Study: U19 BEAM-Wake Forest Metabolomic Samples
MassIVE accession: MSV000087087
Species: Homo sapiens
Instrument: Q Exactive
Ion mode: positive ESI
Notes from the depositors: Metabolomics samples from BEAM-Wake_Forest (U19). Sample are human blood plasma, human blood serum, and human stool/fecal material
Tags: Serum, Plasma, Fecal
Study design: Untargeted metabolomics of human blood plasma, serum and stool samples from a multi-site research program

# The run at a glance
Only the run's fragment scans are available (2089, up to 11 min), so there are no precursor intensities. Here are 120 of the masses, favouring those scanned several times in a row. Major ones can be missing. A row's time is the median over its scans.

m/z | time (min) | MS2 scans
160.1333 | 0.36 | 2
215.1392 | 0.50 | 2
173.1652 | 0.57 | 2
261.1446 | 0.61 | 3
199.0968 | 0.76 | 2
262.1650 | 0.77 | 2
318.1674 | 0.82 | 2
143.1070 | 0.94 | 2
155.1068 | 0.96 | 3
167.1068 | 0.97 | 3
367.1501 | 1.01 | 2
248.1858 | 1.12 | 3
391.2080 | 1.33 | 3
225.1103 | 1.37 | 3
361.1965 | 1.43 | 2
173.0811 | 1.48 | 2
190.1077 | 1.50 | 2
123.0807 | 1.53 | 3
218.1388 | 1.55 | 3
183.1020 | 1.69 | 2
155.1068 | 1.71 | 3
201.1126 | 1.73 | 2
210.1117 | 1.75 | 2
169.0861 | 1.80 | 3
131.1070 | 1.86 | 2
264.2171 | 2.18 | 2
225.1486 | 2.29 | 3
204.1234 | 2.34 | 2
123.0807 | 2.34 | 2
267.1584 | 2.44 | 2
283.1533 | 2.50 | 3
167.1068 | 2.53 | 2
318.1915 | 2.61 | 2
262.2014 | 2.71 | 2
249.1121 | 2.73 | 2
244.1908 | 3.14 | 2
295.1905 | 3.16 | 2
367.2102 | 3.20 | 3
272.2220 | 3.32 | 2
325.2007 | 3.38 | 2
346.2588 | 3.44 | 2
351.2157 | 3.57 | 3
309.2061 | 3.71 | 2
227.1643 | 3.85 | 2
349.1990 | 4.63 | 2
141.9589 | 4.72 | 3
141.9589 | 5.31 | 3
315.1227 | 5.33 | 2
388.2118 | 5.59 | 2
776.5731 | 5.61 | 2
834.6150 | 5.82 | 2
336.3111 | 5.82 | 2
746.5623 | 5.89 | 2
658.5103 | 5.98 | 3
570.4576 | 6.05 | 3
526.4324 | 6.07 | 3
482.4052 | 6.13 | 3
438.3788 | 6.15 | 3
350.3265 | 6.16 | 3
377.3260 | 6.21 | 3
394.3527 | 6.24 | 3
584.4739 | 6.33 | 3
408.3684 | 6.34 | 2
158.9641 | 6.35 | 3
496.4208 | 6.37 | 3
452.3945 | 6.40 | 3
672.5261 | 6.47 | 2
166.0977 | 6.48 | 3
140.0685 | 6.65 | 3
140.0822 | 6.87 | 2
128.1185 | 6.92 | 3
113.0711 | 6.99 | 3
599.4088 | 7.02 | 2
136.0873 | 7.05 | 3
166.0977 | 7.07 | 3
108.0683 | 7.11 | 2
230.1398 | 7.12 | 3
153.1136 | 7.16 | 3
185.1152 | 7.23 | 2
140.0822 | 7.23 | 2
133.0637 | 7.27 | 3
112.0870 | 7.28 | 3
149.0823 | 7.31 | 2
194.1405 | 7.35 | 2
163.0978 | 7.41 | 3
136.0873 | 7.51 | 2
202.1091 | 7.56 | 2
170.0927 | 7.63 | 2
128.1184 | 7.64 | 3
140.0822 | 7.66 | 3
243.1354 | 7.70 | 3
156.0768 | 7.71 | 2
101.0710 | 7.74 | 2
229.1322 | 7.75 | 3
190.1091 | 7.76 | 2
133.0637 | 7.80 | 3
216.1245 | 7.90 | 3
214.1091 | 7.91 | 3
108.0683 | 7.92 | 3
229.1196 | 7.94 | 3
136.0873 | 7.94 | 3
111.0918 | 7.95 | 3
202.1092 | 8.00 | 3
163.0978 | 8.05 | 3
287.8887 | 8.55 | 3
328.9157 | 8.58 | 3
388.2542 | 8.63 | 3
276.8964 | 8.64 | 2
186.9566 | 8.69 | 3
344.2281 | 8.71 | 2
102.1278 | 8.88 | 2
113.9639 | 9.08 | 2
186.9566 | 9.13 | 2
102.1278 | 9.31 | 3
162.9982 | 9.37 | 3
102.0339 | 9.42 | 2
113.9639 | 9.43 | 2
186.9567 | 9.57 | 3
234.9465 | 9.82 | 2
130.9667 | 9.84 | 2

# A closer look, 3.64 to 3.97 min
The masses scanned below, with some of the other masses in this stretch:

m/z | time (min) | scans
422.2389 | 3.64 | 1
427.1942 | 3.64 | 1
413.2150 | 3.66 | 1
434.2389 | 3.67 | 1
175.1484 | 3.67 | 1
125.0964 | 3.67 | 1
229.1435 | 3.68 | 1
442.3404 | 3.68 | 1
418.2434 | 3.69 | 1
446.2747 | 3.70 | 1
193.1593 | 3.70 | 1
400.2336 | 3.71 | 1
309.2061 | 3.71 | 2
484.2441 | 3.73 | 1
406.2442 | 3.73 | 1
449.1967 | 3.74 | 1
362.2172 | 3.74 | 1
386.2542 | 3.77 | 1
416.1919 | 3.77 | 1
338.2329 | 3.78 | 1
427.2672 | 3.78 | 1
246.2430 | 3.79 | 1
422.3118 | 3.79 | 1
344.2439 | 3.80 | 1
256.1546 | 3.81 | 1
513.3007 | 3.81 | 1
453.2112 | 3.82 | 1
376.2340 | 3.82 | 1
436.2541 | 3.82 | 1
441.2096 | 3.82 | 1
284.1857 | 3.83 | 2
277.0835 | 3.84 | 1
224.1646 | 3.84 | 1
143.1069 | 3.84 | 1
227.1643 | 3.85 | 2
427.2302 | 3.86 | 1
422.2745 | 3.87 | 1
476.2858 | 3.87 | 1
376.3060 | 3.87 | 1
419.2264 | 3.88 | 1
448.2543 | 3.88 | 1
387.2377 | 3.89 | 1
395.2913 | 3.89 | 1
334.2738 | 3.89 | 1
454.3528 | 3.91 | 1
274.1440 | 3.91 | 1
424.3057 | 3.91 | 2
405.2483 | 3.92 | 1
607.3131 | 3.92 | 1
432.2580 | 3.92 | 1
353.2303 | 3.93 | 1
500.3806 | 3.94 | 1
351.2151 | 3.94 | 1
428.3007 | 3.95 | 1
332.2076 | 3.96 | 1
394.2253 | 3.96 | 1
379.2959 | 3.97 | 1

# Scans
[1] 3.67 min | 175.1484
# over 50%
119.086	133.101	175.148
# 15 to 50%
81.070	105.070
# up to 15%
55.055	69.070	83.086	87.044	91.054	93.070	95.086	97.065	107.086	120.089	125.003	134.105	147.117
Composition C13H19+; not identified further. Estimated probability 1.00.
Peak assignments: 69.070 C5H9+ (C8H10 lost); 81.070 C6H9+ (C7H10 lost); 91.054 C7H7+ (C6H12 lost); 93.070 C7H9+ (C6H10 lost); 95.086 C7H11+ (C6H8 lost); 105.070 C8H9+ (C5H10 lost); 107.086 C8H11+ (C5H8 lost); 119.086 C9H11+ (C4H8 lost); 133.101 C10H13+ (C3H6 lost); 147.117 C11H15+ (C2H4 lost); 175.148 precursor

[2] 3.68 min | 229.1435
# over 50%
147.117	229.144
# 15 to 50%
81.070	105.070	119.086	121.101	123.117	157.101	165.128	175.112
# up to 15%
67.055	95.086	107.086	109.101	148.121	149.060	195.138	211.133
Tentative: FA 12:2;O2 (C12H20O4, [M+H]+). Only the carbons, unsaturation and extra oxygens of the chain are known. Belongs to fatty acid.
Peak assignments: 67.055 C5H7+ (C7H14O4 lost); 81.070 C6H9+ (C6H12O4 lost); 95.086 C7H11+ (C5H10O4 lost); 105.070 C8H9+; 107.086 C8H11+ (C4H10O4 lost); 109.101 C8H13+ (C4H8O4 lost); 119.086 C9H11+; 121.101 C9H13+ (C3H8O4 lost); 123.117 C9H15+ (C3H6O4 lost); 147.117 C11H15+; 157.101 C12H13+; 165.128 C11H17O+ (CH2O2 + H2O lost); 175.112 C12H15O+ (3 H2O lost); 229.144 precursor

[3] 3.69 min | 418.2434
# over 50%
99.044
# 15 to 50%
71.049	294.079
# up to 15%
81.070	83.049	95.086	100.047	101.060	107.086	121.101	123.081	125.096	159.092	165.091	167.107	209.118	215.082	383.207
Ion C20H36NO8+, likely [M+NH4]+ of C20H32O8; structure open. Estimated probability 0.92.
Peak assignments: 71.049 C4H7O+; 81.070 C6H9+; 83.049 C5H7O+; 95.086 C7H11+; 99.044 C5H7O2+; 101.060 C5H9O2+; 107.086 C8H11+; 121.101 C9H13+; 123.081 C8H11O+; 125.096 C8H13O+; 165.091 C10H13O2+; 167.107 C10H15O2+; 209.118 C12H17O3+; 383.207 C20H31O7+ (H2O + NH3 lost)

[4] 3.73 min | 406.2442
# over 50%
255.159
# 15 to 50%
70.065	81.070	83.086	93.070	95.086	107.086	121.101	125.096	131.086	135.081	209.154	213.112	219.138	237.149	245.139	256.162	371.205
Ion C19H36NO8+, likely [M+NH4]+ of C19H32O8; structure open. Estimated probability 0.92.
Peak assignments: 81.070 C6H9+; 83.086 C6H11+; 93.070 C7H9+; 95.086 C7H11+; 107.086 C8H11+; 121.101 C9H13+; 125.096 C8H13O+; 131.086 C10H11+; 135.081 C9H11O+; 209.154 C13H21O2+ (C6H15NO6 lost); 213.112 C11H17O4+ (C8H19NO4 lost); 219.138 C14H19O2+; 245.139 C12H21O5+ (C7H15NO3 lost); 255.159 C14H23O4+ (C5H13NO4 lost)

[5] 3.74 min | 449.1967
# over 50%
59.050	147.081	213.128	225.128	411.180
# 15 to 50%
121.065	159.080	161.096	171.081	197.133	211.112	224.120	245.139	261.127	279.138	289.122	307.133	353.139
Formula only (level 4): C24H29FO7, [M+H]+.
Peak assignments: 59.050 C3H7O+; 121.065 C8H9O+; 147.081 C10H11O+; 159.080 C11H11O+; 161.096 C11H13O+; 171.081 C12H11O+; 211.112 C15H15O+; 213.128 C15H17O+; 224.120 C16H16O+•; 225.128 C16H17O+; 245.139 C12H21O5+; 279.138 C19H19O2+ (C5H11FO5 lost); 411.180 C24H27O6+

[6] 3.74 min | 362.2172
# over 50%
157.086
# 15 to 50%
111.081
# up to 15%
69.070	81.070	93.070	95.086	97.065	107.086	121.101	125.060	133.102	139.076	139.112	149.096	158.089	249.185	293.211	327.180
Ion C17H32NO7+, likely [M+NH4]+ of C17H28O7; structure open. Estimated probability 0.96.
Chance of each structure for C17H28O7 [M+NH4]+: Monic acid A, CC(=CC(=O)O)CC1OCC(CC2OC2C(C)C(C)O)C(O)C1O (0.28); not listed (0.72)
Peak assignments: 69.070 C5H9+; 93.070 C7H9+; 95.086 C7H11+; 97.065 C6H9O+; 111.081 C7H11O+; 139.076 C8H11O2+; 139.112 C9H15O+; 157.086 C8H13O3+; 249.185 C16H25O2+; 327.180 C17H27O6+ (H2O + NH3 lost)

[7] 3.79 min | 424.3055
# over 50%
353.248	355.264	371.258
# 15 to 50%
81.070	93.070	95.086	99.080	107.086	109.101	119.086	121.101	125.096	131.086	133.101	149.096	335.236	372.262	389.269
Ion formula probably C24H42NO5+. Estimated probability 0.89.
Peak assignments: 81.070 C6H9+; 93.070 C7H9+; 95.086 C7H11+; 99.080 C6H11O+; 107.086 C8H11+; 109.101 C8H13+; 119.086 C9H11+; 121.101 C9H13+; 125.096 C8H13O+; 131.086 C10H11+; 133.101 C10H13+; 149.096 C10H13O+; 353.248 C24H33O2+; 371.258 C24H35O3+ (2 H2O + NH3 lost); 389.269 C24H37O4+ (H2O + NH3 lost)

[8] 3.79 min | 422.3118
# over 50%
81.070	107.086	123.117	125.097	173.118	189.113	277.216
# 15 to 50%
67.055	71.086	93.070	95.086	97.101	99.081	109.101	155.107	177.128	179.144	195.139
Likely the lipid MG 18:1;O3 (C21H40O7, [M+NH4]+). Estimated probability 0.83.
Peak assignments: 67.055 C5H7+; 71.086 C5H11+; 81.070 C6H9+; 93.070 C7H9+; 95.086 C7H11+; 97.101 C7H13+; 99.081 C6H11O+; 107.086 C8H11+; 109.101 C8H13+; 123.117 C9H15+; 125.097 C8H13O+; 155.107 C9H15O2+; 173.118 C9H17O3+; 177.128 C12H17O+; 179.144 C12H19O+; 189.113 C9H17O4+; 195.139 C12H19O2+; 277.216 C18H29O2+

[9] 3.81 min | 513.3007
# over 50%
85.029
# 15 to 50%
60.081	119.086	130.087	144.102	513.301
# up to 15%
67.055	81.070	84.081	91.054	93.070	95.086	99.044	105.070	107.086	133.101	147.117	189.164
Fragments with one fitting formula: 147.117 C11H15+, 144.102 C7H14NO2+, 133.101 C10H13+, 130.087 C6H12NO2+, 119.086 C9H11+, 107.086 C8H11+, 105.070 C8H9+, 99.044 C5H7O2+, 95.086 C7H11+, 93.070 C7H9+, 91.054 C7H7+, 85.029 C4H5O2+, 84.081 C5H10N+, 81.070 C6H9+, 67.055 C5H7+, 60.081 C3H10N+. Formula candidates: C22H45N2O11+ 0.10. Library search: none.

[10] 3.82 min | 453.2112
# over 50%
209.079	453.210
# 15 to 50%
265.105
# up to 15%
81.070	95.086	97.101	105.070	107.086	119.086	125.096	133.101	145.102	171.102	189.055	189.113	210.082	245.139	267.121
Ion C21H34NaO9+, likely [M+Na]+ of C21H34O9; structure open. Estimated probability 0.86.
Peak assignments: 81.070 C6H9+; 95.086 C7H11+; 97.101 C7H13+; 105.070 C8H9+; 107.086 C8H11+; 119.086 C9H11+; 125.096 C8H13O+; 133.101 C10H13+; 171.102 C9H15O3+; 189.055 C11H9O3+; 189.113 C9H17O4+; 209.079 C9H14NaO4+; 245.139 C12H21O5+; 265.105 C12H18NaO5+ (C9H16O4 lost); 267.121 C12H20NaO5+ (C9H14O4 lost); 453.210 precursor

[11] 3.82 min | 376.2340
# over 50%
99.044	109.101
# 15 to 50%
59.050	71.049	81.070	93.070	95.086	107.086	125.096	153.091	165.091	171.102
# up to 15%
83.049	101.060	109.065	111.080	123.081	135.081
Ion C18H34NO7+, likely [M+NH4]+ of C18H30O7; structure open. Estimated probability 0.85.
Peak assignments: 59.050 C3H7O+; 71.049 C4H7O+; 81.070 C6H9+; 83.049 C5H7O+; 93.070 C7H9+; 95.086 C7H11+; 99.044 C5H7O2+; 101.060 C5H9O2+; 107.086 C8H11+; 109.065 C7H9O+; 109.101 C8H13+; 111.080 C7H11O+; 123.081 C8H11O+; 125.096 C8H13O+; 135.081 C9H11O+; 153.091 C9H13O2+; 165.091 C10H13O2+; 171.102 C9H15O3+

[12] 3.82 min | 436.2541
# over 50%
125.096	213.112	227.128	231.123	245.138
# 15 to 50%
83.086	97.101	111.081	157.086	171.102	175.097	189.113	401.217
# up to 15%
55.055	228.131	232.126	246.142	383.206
Ion formula probably C20H38NO9+.
Peak assignments: 55.055 C4H7+; 83.086 C6H11+; 97.101 C7H13+; 111.081 C7H11O+; 125.096 C8H13O+; 157.086 C8H13O3+; 171.102 C9H15O3+; 175.097 C8H15O4+; 189.113 C9H17O4+; 213.112 C11H17O4+; 227.128 C12H19O4+; 231.123 C11H19O5+; 245.138 C12H21O5+ (C8H17NO4 lost); 383.206 C20H31O7+ (2 H2O + NH3 lost); 401.217 C20H33O8+ (H2O + NH3 lost)

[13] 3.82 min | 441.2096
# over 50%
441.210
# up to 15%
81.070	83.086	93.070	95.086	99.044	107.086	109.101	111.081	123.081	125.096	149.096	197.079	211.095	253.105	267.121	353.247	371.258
Ion formula probably C20H34NaO9+.
Peak assignments: 81.070 C6H9+; 83.086 C6H11+; 93.070 C7H9+; 95.086 C7H11+; 99.044 C5H7O2+; 107.086 C8H11+; 109.101 C8H13+; 111.081 C7H11O+; 123.081 C8H11O+; 125.096 C8H13O+; 149.096 C10H13O+; 197.079 C8H14NaO4+; 211.095 C9H16NaO4+; 253.105 C11H18NaO5+ (C9H16O4 lost); 267.121 C12H20NaO5+ (C8H14O4 lost); 441.210 precursor

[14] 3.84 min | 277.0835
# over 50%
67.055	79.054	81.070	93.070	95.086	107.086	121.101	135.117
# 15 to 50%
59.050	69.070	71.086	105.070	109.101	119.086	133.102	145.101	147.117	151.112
Formula candidates: C11H18O6P+ 0.83. The first would be C11H17O6P as [M+H]+. If C11H18O6P+: assigned ions: 151.112 C10H15O+, 147.117 C11H15+, 145.101 C11H13+, 135.117 C10H15+, 133.102 C10H13+, 121.101 C9H13+, 119.086 C9H11+, 109.101 C8H13+, 107.086 C8H11+, 105.070 C8H9+, 95.086 C7H11+, 93.070 C7H9+, 81.070 C6H9+, 79.054 C6H7+, 71.086 C5H11+, 69.070 C5H9+, 67.055 C5H7+, 59.050 C3H7O+. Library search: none.

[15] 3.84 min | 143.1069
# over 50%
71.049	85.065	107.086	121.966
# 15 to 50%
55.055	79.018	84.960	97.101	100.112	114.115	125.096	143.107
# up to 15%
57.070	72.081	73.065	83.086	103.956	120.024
Ion C8H15O2+, likely [M+H]+ of C8H14O2; structure open. Estimated probability 0.85.
Peak assignments: 55.055 C4H7+ (C4H8O2 lost); 57.070 C4H9+ (C4H6O2 lost); 71.049 C4H7O+ (C4H8O lost); 73.065 C4H9O+ (C4H6O lost); 83.086 C6H11+ (C2H4O2 lost); 85.065 C5H9O+ (C3H6O lost); 97.101 C7H13+ (CH2O2 lost); 107.086 C8H11+ (2 H2O lost); 125.096 C8H13O+ (H2O lost); 143.107 precursor

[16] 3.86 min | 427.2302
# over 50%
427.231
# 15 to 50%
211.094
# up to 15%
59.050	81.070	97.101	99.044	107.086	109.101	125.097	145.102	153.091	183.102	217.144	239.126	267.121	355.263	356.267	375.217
Ion formula probably C20H36NaO8+.
Peak assignments: 59.050 C3H7O+; 81.070 C6H9+; 97.101 C7H13+; 99.044 C5H7O2+; 107.086 C8H11+; 109.101 C8H13+; 125.097 C8H13O+; 145.102 C11H13+; 153.091 C9H13O2+; 183.102 C10H15O3+; 211.094 C9H16NaO4+; 217.144 C11H21O4+; 239.126 C11H20NaO4+ (C9H16O4 lost); 267.121 C12H20NaO5+ (C8H16O3 lost); 427.231 precursor

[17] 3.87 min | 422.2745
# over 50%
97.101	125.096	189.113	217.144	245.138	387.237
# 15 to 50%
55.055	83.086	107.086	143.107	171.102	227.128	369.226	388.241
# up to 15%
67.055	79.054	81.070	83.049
Ion formula probably C20H40NO8+.
Peak assignments: 55.055 C4H7+; 67.055 C5H7+; 79.054 C6H7+; 81.070 C6H9+; 83.049 C5H7O+; 83.086 C6H11+; 97.101 C7H13+; 107.086 C8H11+; 125.096 C8H13O+; 143.107 C8H15O2+; 171.102 C9H15O3+; 189.113 C9H17O4+; 217.144 C11H21O4+; 227.128 C12H19O4+; 245.138 C12H21O5+ (C8H19NO3 lost); 387.237 C20H35O7+ (H2O + NH3 lost)

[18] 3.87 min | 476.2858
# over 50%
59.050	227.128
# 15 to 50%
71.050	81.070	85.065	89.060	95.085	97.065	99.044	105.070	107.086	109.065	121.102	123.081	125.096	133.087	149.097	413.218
Ion C23H42NO9+, likely [M+NH4]+ of C23H38O9; structure open. This scan alone may not settle the call. Estimated probability 0.71.
Peak assignments: 59.050 C3H7O+; 71.050 C4H7O+; 81.070 C6H9+; 85.065 C5H9O+; 89.060 C4H9O2+; 95.085 C7H11+; 97.065 C6H9O+; 99.044 C5H7O2+; 105.070 C8H9+; 107.086 C8H11+; 109.065 C7H9O+; 121.102 C9H13+; 123.081 C8H11O+; 125.096 C8H13O+; 133.087 C6H13O3+; 149.097 C10H13O+; 227.128 C12H19O4+; 413.218 C21H33O8+

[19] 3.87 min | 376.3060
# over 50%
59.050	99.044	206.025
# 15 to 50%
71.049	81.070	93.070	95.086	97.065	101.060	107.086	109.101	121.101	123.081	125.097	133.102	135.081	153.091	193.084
Ion C20H42NO5+, likely [M+NH4]+ of C20H38O5; structure open. Estimated probability 0.79.
Peak assignments: 59.050 C3H7O+; 71.049 C4H7O+; 81.070 C6H9+; 93.070 C7H9+; 95.086 C7H11+; 97.065 C6H9O+; 99.044 C5H7O2+; 101.060 C5H9O2+; 107.086 C8H11+; 109.101 C8H13+; 121.101 C9H13+; 123.081 C8H11O+; 125.097 C8H13O+; 133.102 C10H13+; 135.081 C9H11O+; 153.091 C9H13O2+

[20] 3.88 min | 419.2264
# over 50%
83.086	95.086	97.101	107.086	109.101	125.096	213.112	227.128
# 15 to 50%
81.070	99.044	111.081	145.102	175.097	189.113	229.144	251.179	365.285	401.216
Ion formula probably C20H35O9+.
Peak assignments: 81.070 C6H9+; 83.086 C6H11+; 95.086 C7H11+; 97.101 C7H13+; 99.044 C5H7O2+; 107.086 C8H11+; 109.101 C8H13+; 111.081 C7H11O+; 125.096 C8H13O+; 145.102 C11H13+; 175.097 C8H15O4+; 189.113 C9H17O4+; 213.112 C11H17O4+; 227.128 C12H19O4+ (C8H16O5 lost); 229.144 C12H21O4+ (C8H14O5 lost); 251.179 C19H23+; 401.216 C20H33O8+ (H2O lost)

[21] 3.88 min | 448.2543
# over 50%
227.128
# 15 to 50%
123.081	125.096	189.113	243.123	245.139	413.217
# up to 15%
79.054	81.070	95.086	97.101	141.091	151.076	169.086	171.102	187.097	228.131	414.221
Appears at about the same time as scan 10, and together they fit one molecule, C21H34O9, as [M+Na]+ there and [M+NH4]+ here. So this ion is probably C21H38NO9+.
Peak assignments: 79.054 C6H7+; 81.070 C6H9+; 95.086 C7H11+; 97.101 C7H13+; 123.081 C8H11O+; 125.096 C8H13O+; 141.091 C8H13O2+; 151.076 C9H11O2+; 169.086 C9H13O3+; 171.102 C9H15O3+; 187.097 C9H15O4+; 189.113 C9H17O4+; 227.128 C12H19O4+; 243.123 C12H19O5+; 245.139 C12H21O5+; 413.217 C21H33O8+ (H2O + NH3 lost)

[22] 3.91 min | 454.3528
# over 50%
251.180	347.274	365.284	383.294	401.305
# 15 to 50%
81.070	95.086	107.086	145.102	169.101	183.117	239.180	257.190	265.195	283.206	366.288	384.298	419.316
Ion C26H48NO5+, likely [M+NH4]+ of C26H44O5; structure open. Estimated probability 0.90. Likely class: Steroids and steroid derivatives.
Peak assignments: 81.070 C6H9+; 95.086 C7H11+; 107.086 C8H11+; 145.102 C11H13+; 169.101 C13H13+; 183.117 C14H15+; 239.180 C18H23+; 365.284 C26H37O+; 383.294 C26H39O2+; 401.305 C26H41O3+ (2 H2O + NH3 lost); 419.316 C26H43O4+ (H2O + NH3 lost)

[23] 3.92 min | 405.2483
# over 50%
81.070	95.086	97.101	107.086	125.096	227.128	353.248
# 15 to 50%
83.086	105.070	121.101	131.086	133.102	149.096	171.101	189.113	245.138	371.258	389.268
Ion formula probably C20H37O8+.
Peak assignments: 81.070 C6H9+; 83.086 C6H11+; 95.086 C7H11+; 97.101 C7H13+; 105.070 C8H9+; 107.086 C8H11+; 121.101 C9H13+; 125.096 C8H13O+; 131.086 C10H11+; 133.102 C10H13+; 149.096 C10H13O+; 171.101 C9H15O3+; 189.113 C9H17O4+; 227.128 C12H19O4+ (C8H18O4 lost); 245.138 C12H21O5+ (C8H16O3 lost)

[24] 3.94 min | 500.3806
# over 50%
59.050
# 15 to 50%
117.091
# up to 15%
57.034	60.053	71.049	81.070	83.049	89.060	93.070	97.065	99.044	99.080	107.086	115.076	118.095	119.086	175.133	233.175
Tentatively PPG (8), CC(O)COC(C)COC(C)COC(C)COC(C)COC(C)COC(C)COC(C)CO (C24H50O9, [M+NH4]+). Estimated probability 0.58.
Chance of each structure for C24H50O9 [M+NH4]+: PPG (8), CC(O)COC(C)COC(C)COC(C)COC(C)COC(C)COC(C)COC(C)CO (0.58); CC(O)COC(C)COC(C)COC(C)COCC(C)OCC(C)OCC(C)OCC(C)O (0.08); not listed (0.34)
Peak assignments: 57.034 C3H5O+; 59.050 C3H7O+; 99.044 C5H7O2+; 115.076 C6H11O2+; 117.091 C6H13O2+; 175.133 C9H19O3+; 233.175 C12H25O4+

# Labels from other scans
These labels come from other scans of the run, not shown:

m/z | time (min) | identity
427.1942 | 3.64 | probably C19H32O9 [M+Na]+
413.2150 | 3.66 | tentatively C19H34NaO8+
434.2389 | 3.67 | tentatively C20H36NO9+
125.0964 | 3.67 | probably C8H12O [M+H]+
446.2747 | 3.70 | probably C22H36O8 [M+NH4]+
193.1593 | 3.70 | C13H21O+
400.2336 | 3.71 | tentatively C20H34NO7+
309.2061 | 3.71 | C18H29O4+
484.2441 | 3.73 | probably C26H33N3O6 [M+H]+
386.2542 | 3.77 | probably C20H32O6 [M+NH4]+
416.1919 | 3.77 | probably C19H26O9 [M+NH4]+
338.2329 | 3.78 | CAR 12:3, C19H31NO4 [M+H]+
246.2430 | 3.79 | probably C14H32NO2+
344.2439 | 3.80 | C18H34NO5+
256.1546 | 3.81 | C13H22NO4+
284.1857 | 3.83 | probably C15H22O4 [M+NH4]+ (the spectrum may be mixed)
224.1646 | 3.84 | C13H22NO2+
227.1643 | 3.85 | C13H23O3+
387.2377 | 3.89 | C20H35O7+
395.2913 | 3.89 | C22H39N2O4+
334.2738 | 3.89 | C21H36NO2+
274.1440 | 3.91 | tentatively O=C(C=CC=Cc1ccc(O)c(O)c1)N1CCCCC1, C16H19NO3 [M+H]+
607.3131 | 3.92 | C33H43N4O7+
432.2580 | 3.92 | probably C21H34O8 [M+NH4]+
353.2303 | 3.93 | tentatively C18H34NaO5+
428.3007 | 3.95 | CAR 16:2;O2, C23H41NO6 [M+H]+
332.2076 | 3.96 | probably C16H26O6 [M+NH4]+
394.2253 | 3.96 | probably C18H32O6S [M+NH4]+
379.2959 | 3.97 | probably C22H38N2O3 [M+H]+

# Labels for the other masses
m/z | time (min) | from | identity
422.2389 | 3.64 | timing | probably [M+NH4]+ of the molecule that gives 427.1942 (C19H32O9)
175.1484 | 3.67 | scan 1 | C13H19+
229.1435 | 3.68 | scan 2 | tentatively FA 12:2;O2 or an isomer, C12H20O4 [M+H]+
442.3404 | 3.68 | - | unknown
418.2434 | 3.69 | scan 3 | probably C20H32O8 [M+NH4]+
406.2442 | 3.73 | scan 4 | probably C19H32O8 [M+NH4]+
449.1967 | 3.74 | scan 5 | probably C24H29FO7 [M+H]+
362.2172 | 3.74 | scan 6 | probably C17H28O7 [M+NH4]+
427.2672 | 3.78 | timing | probably [M+Na]+ of the molecule that gives 422.3118 (likely MG 18:1;O3)
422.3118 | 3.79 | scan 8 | likely MG 18:1;O3, C21H40O7 [M+NH4]+
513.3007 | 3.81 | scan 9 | unknown
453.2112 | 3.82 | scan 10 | probably C21H34O9 [M+Na]+
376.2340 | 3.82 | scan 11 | probably C18H30O7 [M+NH4]+
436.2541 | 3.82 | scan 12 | tentatively C20H38NO9+
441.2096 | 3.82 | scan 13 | tentatively C20H34NaO9+
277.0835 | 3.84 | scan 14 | unknown
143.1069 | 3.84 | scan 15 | probably C8H14O2 [M+H]+
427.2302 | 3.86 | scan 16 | tentatively C20H36NaO8+
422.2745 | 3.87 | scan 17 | tentatively C20H40NO8+
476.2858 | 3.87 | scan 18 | probably C23H38O9 [M+NH4]+
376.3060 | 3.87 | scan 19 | probably C20H38O5 [M+NH4]+
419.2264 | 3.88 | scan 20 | tentatively C20H35O9+
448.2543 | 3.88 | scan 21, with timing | probably [M+NH4]+ of the molecule that gives 453.2112 (C21H34O9)
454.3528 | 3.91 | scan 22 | probably C26H44O5 [M+NH4]+
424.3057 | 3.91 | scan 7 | tentatively C24H42NO5+
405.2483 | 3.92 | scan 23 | tentatively C20H37O8+
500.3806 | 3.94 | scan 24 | tentatively PPG (8), C24H50O9 [M+NH4]+, usually a lab contaminant
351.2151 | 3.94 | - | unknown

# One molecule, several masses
- At 3.64 min, 2 masses probably come from one molecule, C19H32O9: 427.1942 [M+Na]+ and 422.2389 [M+NH4]+.
- At 3.79 min, 2 masses probably come from one molecule, likely MG 18:1;O3 (C21H40O7): 422.3118 [M+NH4]+ and 427.2672 [M+Na]+.
- At 3.82 min, 2 masses probably come from one molecule, C21H34O9: 453.2112 [M+Na]+ and 448.2543 [M+NH4]+.